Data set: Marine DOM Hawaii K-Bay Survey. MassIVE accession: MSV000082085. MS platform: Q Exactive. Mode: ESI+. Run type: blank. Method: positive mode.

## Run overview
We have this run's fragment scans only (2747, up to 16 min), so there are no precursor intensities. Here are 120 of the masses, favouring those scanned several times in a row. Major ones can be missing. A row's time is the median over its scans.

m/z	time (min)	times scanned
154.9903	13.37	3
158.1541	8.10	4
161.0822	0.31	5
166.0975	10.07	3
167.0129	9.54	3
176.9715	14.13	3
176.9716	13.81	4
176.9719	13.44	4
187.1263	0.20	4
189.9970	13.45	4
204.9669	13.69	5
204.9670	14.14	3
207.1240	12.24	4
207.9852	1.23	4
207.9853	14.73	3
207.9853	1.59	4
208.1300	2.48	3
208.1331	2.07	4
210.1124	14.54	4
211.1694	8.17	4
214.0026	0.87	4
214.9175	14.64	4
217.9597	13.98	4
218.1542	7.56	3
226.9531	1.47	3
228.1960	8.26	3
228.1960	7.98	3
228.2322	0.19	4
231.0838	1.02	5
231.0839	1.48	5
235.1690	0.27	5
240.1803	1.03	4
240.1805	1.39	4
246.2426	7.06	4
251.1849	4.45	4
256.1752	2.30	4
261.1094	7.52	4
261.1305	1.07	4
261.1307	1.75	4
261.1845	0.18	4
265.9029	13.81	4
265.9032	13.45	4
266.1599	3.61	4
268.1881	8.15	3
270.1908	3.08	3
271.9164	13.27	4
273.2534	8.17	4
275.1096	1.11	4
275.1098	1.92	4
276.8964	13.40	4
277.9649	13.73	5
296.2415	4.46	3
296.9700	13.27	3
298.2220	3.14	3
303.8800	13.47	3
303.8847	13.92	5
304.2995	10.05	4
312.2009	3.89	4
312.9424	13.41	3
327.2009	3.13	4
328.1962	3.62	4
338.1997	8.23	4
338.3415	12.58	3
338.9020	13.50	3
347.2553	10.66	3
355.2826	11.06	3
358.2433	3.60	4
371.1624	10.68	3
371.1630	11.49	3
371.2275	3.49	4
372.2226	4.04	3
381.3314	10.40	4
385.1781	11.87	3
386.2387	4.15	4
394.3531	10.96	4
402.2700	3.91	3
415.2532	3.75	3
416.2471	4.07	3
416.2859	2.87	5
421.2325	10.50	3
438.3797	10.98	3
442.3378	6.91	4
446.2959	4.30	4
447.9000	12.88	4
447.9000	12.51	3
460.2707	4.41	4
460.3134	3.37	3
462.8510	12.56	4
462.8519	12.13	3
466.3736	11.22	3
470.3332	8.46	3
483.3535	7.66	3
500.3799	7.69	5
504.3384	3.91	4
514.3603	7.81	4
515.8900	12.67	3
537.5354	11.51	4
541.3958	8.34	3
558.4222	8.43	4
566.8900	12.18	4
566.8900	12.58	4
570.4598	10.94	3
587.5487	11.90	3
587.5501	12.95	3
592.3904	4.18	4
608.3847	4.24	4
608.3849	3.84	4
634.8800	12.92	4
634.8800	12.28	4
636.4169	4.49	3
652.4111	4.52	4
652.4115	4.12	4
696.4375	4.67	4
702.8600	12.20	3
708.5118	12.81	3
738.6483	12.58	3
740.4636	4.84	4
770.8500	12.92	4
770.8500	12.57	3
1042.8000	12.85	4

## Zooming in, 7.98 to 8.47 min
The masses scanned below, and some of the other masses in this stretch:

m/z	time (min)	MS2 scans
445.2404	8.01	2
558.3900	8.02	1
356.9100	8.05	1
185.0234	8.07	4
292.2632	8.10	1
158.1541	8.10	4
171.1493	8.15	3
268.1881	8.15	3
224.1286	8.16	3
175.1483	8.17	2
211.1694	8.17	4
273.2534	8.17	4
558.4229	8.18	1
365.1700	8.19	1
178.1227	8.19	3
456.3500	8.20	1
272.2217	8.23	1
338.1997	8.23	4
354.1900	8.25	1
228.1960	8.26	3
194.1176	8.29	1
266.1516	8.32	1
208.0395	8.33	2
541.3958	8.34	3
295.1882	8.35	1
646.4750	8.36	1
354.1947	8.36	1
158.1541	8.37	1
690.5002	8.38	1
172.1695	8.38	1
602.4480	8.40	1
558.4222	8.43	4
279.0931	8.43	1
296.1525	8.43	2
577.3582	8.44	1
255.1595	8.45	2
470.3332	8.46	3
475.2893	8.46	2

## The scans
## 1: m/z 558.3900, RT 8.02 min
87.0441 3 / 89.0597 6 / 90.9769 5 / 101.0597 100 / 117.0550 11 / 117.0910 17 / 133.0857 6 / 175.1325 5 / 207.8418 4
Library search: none. Formula: undetermined. By mass alone: 117.0910 C6H13O2+, 117.0550 C5H9O3+, 101.0597 C5H9O2+, 89.0597 C4H9O2+.

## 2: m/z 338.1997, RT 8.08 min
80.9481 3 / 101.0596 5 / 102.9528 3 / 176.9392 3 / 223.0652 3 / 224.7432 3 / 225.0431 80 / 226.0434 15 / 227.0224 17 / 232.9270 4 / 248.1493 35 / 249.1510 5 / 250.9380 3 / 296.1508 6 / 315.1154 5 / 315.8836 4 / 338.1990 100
Reads as siloxane background ion.

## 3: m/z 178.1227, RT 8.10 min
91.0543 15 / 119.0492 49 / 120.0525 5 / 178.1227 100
Composition C11H16NO+; not identified further.
Peaks: 91.0543 C7H7+; 119.0492 C8H7O+; 178.1227 precursor

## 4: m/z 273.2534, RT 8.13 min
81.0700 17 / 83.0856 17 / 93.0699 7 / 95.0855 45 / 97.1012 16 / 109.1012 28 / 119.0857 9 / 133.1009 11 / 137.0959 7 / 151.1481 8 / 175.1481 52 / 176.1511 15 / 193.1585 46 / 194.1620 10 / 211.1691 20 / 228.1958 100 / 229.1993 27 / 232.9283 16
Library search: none. Formula: undetermined. Mass differences fit C2H7N to 228.1958. By mass alone: 151.1481 C11H19+, 109.1012 C8H13+, 97.1012 C7H13+, 95.0855 C7H11+, 83.0856 C6H11+.

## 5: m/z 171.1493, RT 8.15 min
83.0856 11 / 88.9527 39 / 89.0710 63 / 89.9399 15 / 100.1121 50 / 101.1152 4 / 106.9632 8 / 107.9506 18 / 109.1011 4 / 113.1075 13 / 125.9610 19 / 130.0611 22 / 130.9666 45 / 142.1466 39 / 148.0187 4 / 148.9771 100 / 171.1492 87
Ion C9H19N2O+, likely [M+H]+ of C9H18N2O; structure open.

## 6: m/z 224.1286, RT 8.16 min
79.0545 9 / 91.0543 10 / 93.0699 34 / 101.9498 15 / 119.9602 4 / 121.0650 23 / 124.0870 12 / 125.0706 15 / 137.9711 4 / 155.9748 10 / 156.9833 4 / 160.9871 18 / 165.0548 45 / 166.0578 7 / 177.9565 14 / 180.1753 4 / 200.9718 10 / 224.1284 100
Composition C12H18NO3+; not identified further.
Peaks: 79.0545 C6H7+; 91.0543 C7H7+; 93.0699 C7H9+; 121.0650 C8H9O+; 165.0548 C9H9O3+; 224.1284 precursor

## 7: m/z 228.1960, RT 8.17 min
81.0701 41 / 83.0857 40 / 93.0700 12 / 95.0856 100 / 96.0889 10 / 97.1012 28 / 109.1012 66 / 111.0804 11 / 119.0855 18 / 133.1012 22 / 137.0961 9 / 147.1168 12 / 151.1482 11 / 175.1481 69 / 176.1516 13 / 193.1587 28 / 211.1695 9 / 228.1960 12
Composition C13H26NO2+; not identified further.
Peaks: 81.0701 C6H9+; 83.0857 C6H11+; 93.0700 C7H9+; 95.0856 C7H11+; 97.1012 C7H13+; 109.1012 C8H13+; 111.0804 C7H11O+; 119.0855 C9H11+; 133.1012 C10H13+; 147.1168 C11H15+; 151.1482 C11H19+; 175.1481 C13H19+; 193.1587 C13H21O+; 211.1695 C13H23O2+; 228.1960 precursor

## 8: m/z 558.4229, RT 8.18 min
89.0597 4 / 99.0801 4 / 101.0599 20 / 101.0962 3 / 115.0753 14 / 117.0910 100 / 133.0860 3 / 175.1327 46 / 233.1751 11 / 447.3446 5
Tentatively PPG (9), CC(O)COC(C)COC(C)COC(C)COC(C)COC(C)COC(C)COC(C)COC(C)CO (C27H56O10, [M+NH4]+).
Peaks: 99.0801 C6H11O+; 101.0599 C5H9O2+; 115.0753 C6H11O2+; 117.0910 C6H13O2+; 175.1327 C9H19O3+; 233.1751 C12H25O4+
Candidates for C27H56O10 [M+NH4]+, with the chance of each: 66% PPG (9), CC(O)COC(C)COC(C)COC(C)COC(C)COC(C)COC(C)COC(C)COC(C)CO; 34% not listed

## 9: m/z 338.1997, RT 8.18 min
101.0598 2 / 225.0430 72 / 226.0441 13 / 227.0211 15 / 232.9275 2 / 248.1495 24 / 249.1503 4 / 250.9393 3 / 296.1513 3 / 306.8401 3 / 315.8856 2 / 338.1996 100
Reads as siloxane background ion.

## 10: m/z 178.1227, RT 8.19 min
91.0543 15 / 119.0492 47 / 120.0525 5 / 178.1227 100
Composition C11H16NO+; not identified further.
Peaks: 91.0543 C7H7+; 119.0492 C8H7O+; 178.1227 precursor

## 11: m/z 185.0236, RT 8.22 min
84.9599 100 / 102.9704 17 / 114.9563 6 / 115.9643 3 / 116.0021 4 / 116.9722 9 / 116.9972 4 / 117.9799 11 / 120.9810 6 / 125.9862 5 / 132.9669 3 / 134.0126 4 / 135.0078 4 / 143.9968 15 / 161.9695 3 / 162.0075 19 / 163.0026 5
Likely calcium adduct ion: CaC5H9N2O3+.

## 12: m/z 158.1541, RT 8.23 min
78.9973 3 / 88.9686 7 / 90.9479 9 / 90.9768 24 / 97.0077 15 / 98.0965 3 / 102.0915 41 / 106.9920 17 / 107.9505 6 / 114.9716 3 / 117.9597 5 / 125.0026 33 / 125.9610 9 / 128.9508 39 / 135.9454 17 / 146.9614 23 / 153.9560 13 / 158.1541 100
Best ion formula, uncertain: C9H20NO+. Some main peaks are unassigned, so the spectrum may be mixed.

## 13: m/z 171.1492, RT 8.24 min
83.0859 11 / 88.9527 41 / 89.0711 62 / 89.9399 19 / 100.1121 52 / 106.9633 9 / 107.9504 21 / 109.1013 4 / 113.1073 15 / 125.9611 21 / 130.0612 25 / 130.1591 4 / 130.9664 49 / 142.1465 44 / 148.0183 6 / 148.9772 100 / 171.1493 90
Ion C9H19N2O+, likely [M+H]+ of C9H18N2O; structure open. Some main peaks are unassigned, so the spectrum may be mixed.

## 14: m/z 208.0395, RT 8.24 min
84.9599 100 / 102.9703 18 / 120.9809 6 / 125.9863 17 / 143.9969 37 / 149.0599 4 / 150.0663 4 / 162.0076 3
Likely calcium adduct ion: CaC7H10N3O2+.

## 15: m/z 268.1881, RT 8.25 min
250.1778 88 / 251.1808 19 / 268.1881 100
Best ion formula, uncertain: C13H27NNaO3+.
Peaks: 250.1778 C13H25NNaO2+; 268.1881 precursor

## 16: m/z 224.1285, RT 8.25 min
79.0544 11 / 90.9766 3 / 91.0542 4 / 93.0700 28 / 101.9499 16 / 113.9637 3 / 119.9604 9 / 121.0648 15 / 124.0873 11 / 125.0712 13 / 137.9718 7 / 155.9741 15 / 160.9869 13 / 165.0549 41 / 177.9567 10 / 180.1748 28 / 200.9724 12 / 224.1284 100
Best ion formula, uncertain: C12H18NO3+.

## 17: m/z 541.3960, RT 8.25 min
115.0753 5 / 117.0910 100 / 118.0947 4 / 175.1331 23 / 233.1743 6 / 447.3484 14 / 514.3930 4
Tentatively PPG (9), CC(O)COC(C)COC(C)COC(C)COC(C)COC(C)COC(C)COC(C)COC(C)CO (C27H56O10, [M+H]+).
Peaks: 115.0753 C6H11O2+; 117.0910 C6H13O2+; 175.1331 C9H19O3+; 233.1743 C12H25O4+
Candidates for C27H56O10 [M+H]+, with the chance of each: 66% PPG (9), CC(O)COC(C)COC(C)COC(C)COC(C)COC(C)COC(C)COC(C)COC(C)CO; 34% not listed

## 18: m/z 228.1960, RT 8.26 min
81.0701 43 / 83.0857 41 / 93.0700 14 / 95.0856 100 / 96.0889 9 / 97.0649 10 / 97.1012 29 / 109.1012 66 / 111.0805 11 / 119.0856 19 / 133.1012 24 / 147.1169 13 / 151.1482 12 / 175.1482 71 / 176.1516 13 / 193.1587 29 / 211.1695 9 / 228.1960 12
Composition C13H26NO2+; not identified further.
Peaks: 81.0701 C6H9+; 83.0857 C6H11+; 93.0700 C7H9+; 95.0856 C7H11+; 97.0649 C6H9O+; 97.1012 C7H13+; 109.1012 C8H13+; 111.0805 C7H11O+; 119.0856 C9H11+; 133.1012 C10H13+; 147.1169 C11H15+; 151.1482 C11H19+; 175.1482 C13H19+; 193.1587 C13H21O+; 211.1695 C13H23O2+; 228.1960 precursor

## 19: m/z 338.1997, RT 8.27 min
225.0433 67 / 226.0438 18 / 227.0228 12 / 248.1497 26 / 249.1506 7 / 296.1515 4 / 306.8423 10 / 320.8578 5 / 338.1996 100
Reads as siloxane background ion.

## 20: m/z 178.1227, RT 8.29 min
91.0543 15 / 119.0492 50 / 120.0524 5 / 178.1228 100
Composition C11H16NO+; not identified further.
Peaks: 91.0543 C7H7+; 119.0492 C8H7O+; 178.1228 precursor

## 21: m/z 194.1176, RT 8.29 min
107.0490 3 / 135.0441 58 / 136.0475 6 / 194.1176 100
Composition C11H16NO2+; not identified further.
Peaks: 107.0490 C7H7O+; 135.0441 C8H7O2+; 194.1176 precursor

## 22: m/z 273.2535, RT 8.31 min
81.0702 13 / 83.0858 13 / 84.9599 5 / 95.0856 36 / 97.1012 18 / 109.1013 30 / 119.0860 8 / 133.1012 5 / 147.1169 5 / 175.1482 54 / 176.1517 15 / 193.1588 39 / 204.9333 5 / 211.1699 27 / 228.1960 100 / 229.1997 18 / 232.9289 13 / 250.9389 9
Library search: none. Ranked ion formulas (unconfirmed): C15H33N2O2+, score 0.11. Mass differences fit C2H7N to 228.1960. By mass alone: 109.1013 C8H13+, 97.1012 C7H13+, 95.0856 C7H11+, 83.0858 C6H11+.

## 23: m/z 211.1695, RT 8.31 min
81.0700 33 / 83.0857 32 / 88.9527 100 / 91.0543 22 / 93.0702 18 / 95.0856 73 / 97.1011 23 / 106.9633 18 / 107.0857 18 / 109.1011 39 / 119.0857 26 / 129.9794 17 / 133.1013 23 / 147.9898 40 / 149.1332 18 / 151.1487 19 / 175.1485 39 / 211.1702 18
Composition C13H23O2+; not identified further.
Peaks: 81.0700 C6H9+; 83.0857 C6H11+; 91.0543 C7H7+; 93.0702 C7H9+; 95.0856 C7H11+; 97.1011 C7H13+; 107.0857 C8H11+; 109.1011 C8H13+; 133.1013 C10H13+; 149.1332 C11H17+; 151.1487 C11H19+; 175.1485 C13H19+; 211.1702 precursor

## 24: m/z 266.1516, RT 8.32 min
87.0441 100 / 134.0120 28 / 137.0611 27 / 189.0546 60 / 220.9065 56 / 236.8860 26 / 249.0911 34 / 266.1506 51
Composition C13H25KNO2+; not identified further. This ion alone may not settle the call.

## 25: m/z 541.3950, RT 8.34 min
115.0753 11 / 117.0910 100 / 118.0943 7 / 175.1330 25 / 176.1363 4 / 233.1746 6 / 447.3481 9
Tentatively PPG (9), CC(O)COC(C)COC(C)COC(C)COC(C)COC(C)COC(C)COC(C)COC(C)CO (C27H56O10, [M+H]+).
Peaks: 115.0753 C6H11O2+; 117.0910 C6H13O2+; 175.1330 C9H19O3+; 233.1746 C12H25O4+
Candidates for C27H56O10 [M+H]+, with the chance of each: 67% PPG (9), CC(O)COC(C)COC(C)COC(C)COC(C)COC(C)COC(C)COC(C)COC(C)CO; 33% not listed

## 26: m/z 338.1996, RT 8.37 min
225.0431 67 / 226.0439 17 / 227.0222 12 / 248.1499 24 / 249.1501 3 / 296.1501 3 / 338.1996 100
Reads as siloxane background ion.

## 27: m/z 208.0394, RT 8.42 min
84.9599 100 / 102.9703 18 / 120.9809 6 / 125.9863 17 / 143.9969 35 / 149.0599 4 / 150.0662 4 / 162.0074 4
Likely calcium adduct ion: CaC7H10N3O2+.

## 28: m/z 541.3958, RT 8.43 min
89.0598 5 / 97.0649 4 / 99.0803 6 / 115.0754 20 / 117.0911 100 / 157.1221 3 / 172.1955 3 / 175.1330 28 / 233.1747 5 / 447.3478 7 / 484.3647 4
Tentatively PPG (9), CC(O)COC(C)COC(C)COC(C)COC(C)COC(C)COC(C)COC(C)COC(C)CO (C27H56O10, [M+H]+).
Peaks: 89.0598 C4H9O2+; 97.0649 C6H9O+; 99.0803 C6H11O+; 115.0754 C6H11O2+; 117.0911 C6H13O2+; 175.1330 C9H19O3+; 233.1747 C12H25O4+
Candidates for C27H56O10 [M+H]+, with the chance of each: 67% PPG (9), CC(O)COC(C)COC(C)COC(C)COC(C)COC(C)COC(C)COC(C)COC(C)CO; 33% not listed

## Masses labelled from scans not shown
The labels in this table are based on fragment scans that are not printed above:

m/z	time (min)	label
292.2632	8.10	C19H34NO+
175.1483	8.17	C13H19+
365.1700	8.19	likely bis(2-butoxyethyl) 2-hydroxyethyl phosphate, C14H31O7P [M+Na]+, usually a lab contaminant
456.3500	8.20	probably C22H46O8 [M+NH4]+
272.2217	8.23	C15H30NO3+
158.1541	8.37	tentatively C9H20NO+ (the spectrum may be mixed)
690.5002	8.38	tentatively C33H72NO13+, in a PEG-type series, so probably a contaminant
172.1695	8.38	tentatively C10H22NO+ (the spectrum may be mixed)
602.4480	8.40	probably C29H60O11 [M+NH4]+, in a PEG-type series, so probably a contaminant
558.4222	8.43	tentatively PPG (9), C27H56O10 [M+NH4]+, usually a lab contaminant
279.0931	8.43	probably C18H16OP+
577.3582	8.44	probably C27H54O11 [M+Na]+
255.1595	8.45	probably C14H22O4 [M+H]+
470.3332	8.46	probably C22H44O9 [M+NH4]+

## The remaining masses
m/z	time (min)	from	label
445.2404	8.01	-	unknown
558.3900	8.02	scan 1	unknown
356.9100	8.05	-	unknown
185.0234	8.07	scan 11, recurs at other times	probably a calcium adduct ion (perhaps background, or a peak's tail)
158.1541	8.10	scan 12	tentatively C9H20NO+ (the spectrum may be mixed)
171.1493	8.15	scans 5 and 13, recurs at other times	probably C9H18N2O [M+H]+ (perhaps background, or a peak's tail)
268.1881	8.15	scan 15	tentatively C13H27NNaO3+
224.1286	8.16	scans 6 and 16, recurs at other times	C12H18NO3+ (perhaps background, or a peak's tail)
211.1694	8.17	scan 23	C13H23O2+
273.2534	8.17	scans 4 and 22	unknown
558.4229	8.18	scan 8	tentatively PPG (9), C27H56O10 [M+NH4]+, usually a lab contaminant
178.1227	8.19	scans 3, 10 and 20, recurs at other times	C11H16NO+ (perhaps background, or a peak's tail)
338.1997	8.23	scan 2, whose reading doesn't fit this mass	unknown
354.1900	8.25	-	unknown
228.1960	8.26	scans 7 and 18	C13H26NO2+
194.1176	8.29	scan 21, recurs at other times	C11H16NO2+ (perhaps background, or a peak's tail)
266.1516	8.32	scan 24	probably C13H25KNO2+
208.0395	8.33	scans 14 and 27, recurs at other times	probably a calcium adduct ion (perhaps background, or a peak's tail)
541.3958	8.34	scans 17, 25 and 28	tentatively PPG (9), C27H56O10 [M+H]+, usually a lab contaminant
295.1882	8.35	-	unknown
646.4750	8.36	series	probably a PEG-type polymer or detergent, in a series with steps of C2H4O
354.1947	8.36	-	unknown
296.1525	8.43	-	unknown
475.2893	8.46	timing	probably [M+Na]+ of the molecule that gives 470.3332 (C22H44O9)

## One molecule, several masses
- At 8.46 min, 2 masses probably come from one molecule, C22H44O9: 470.3332 [M+NH4]+ and 475.2893 [M+Na]+.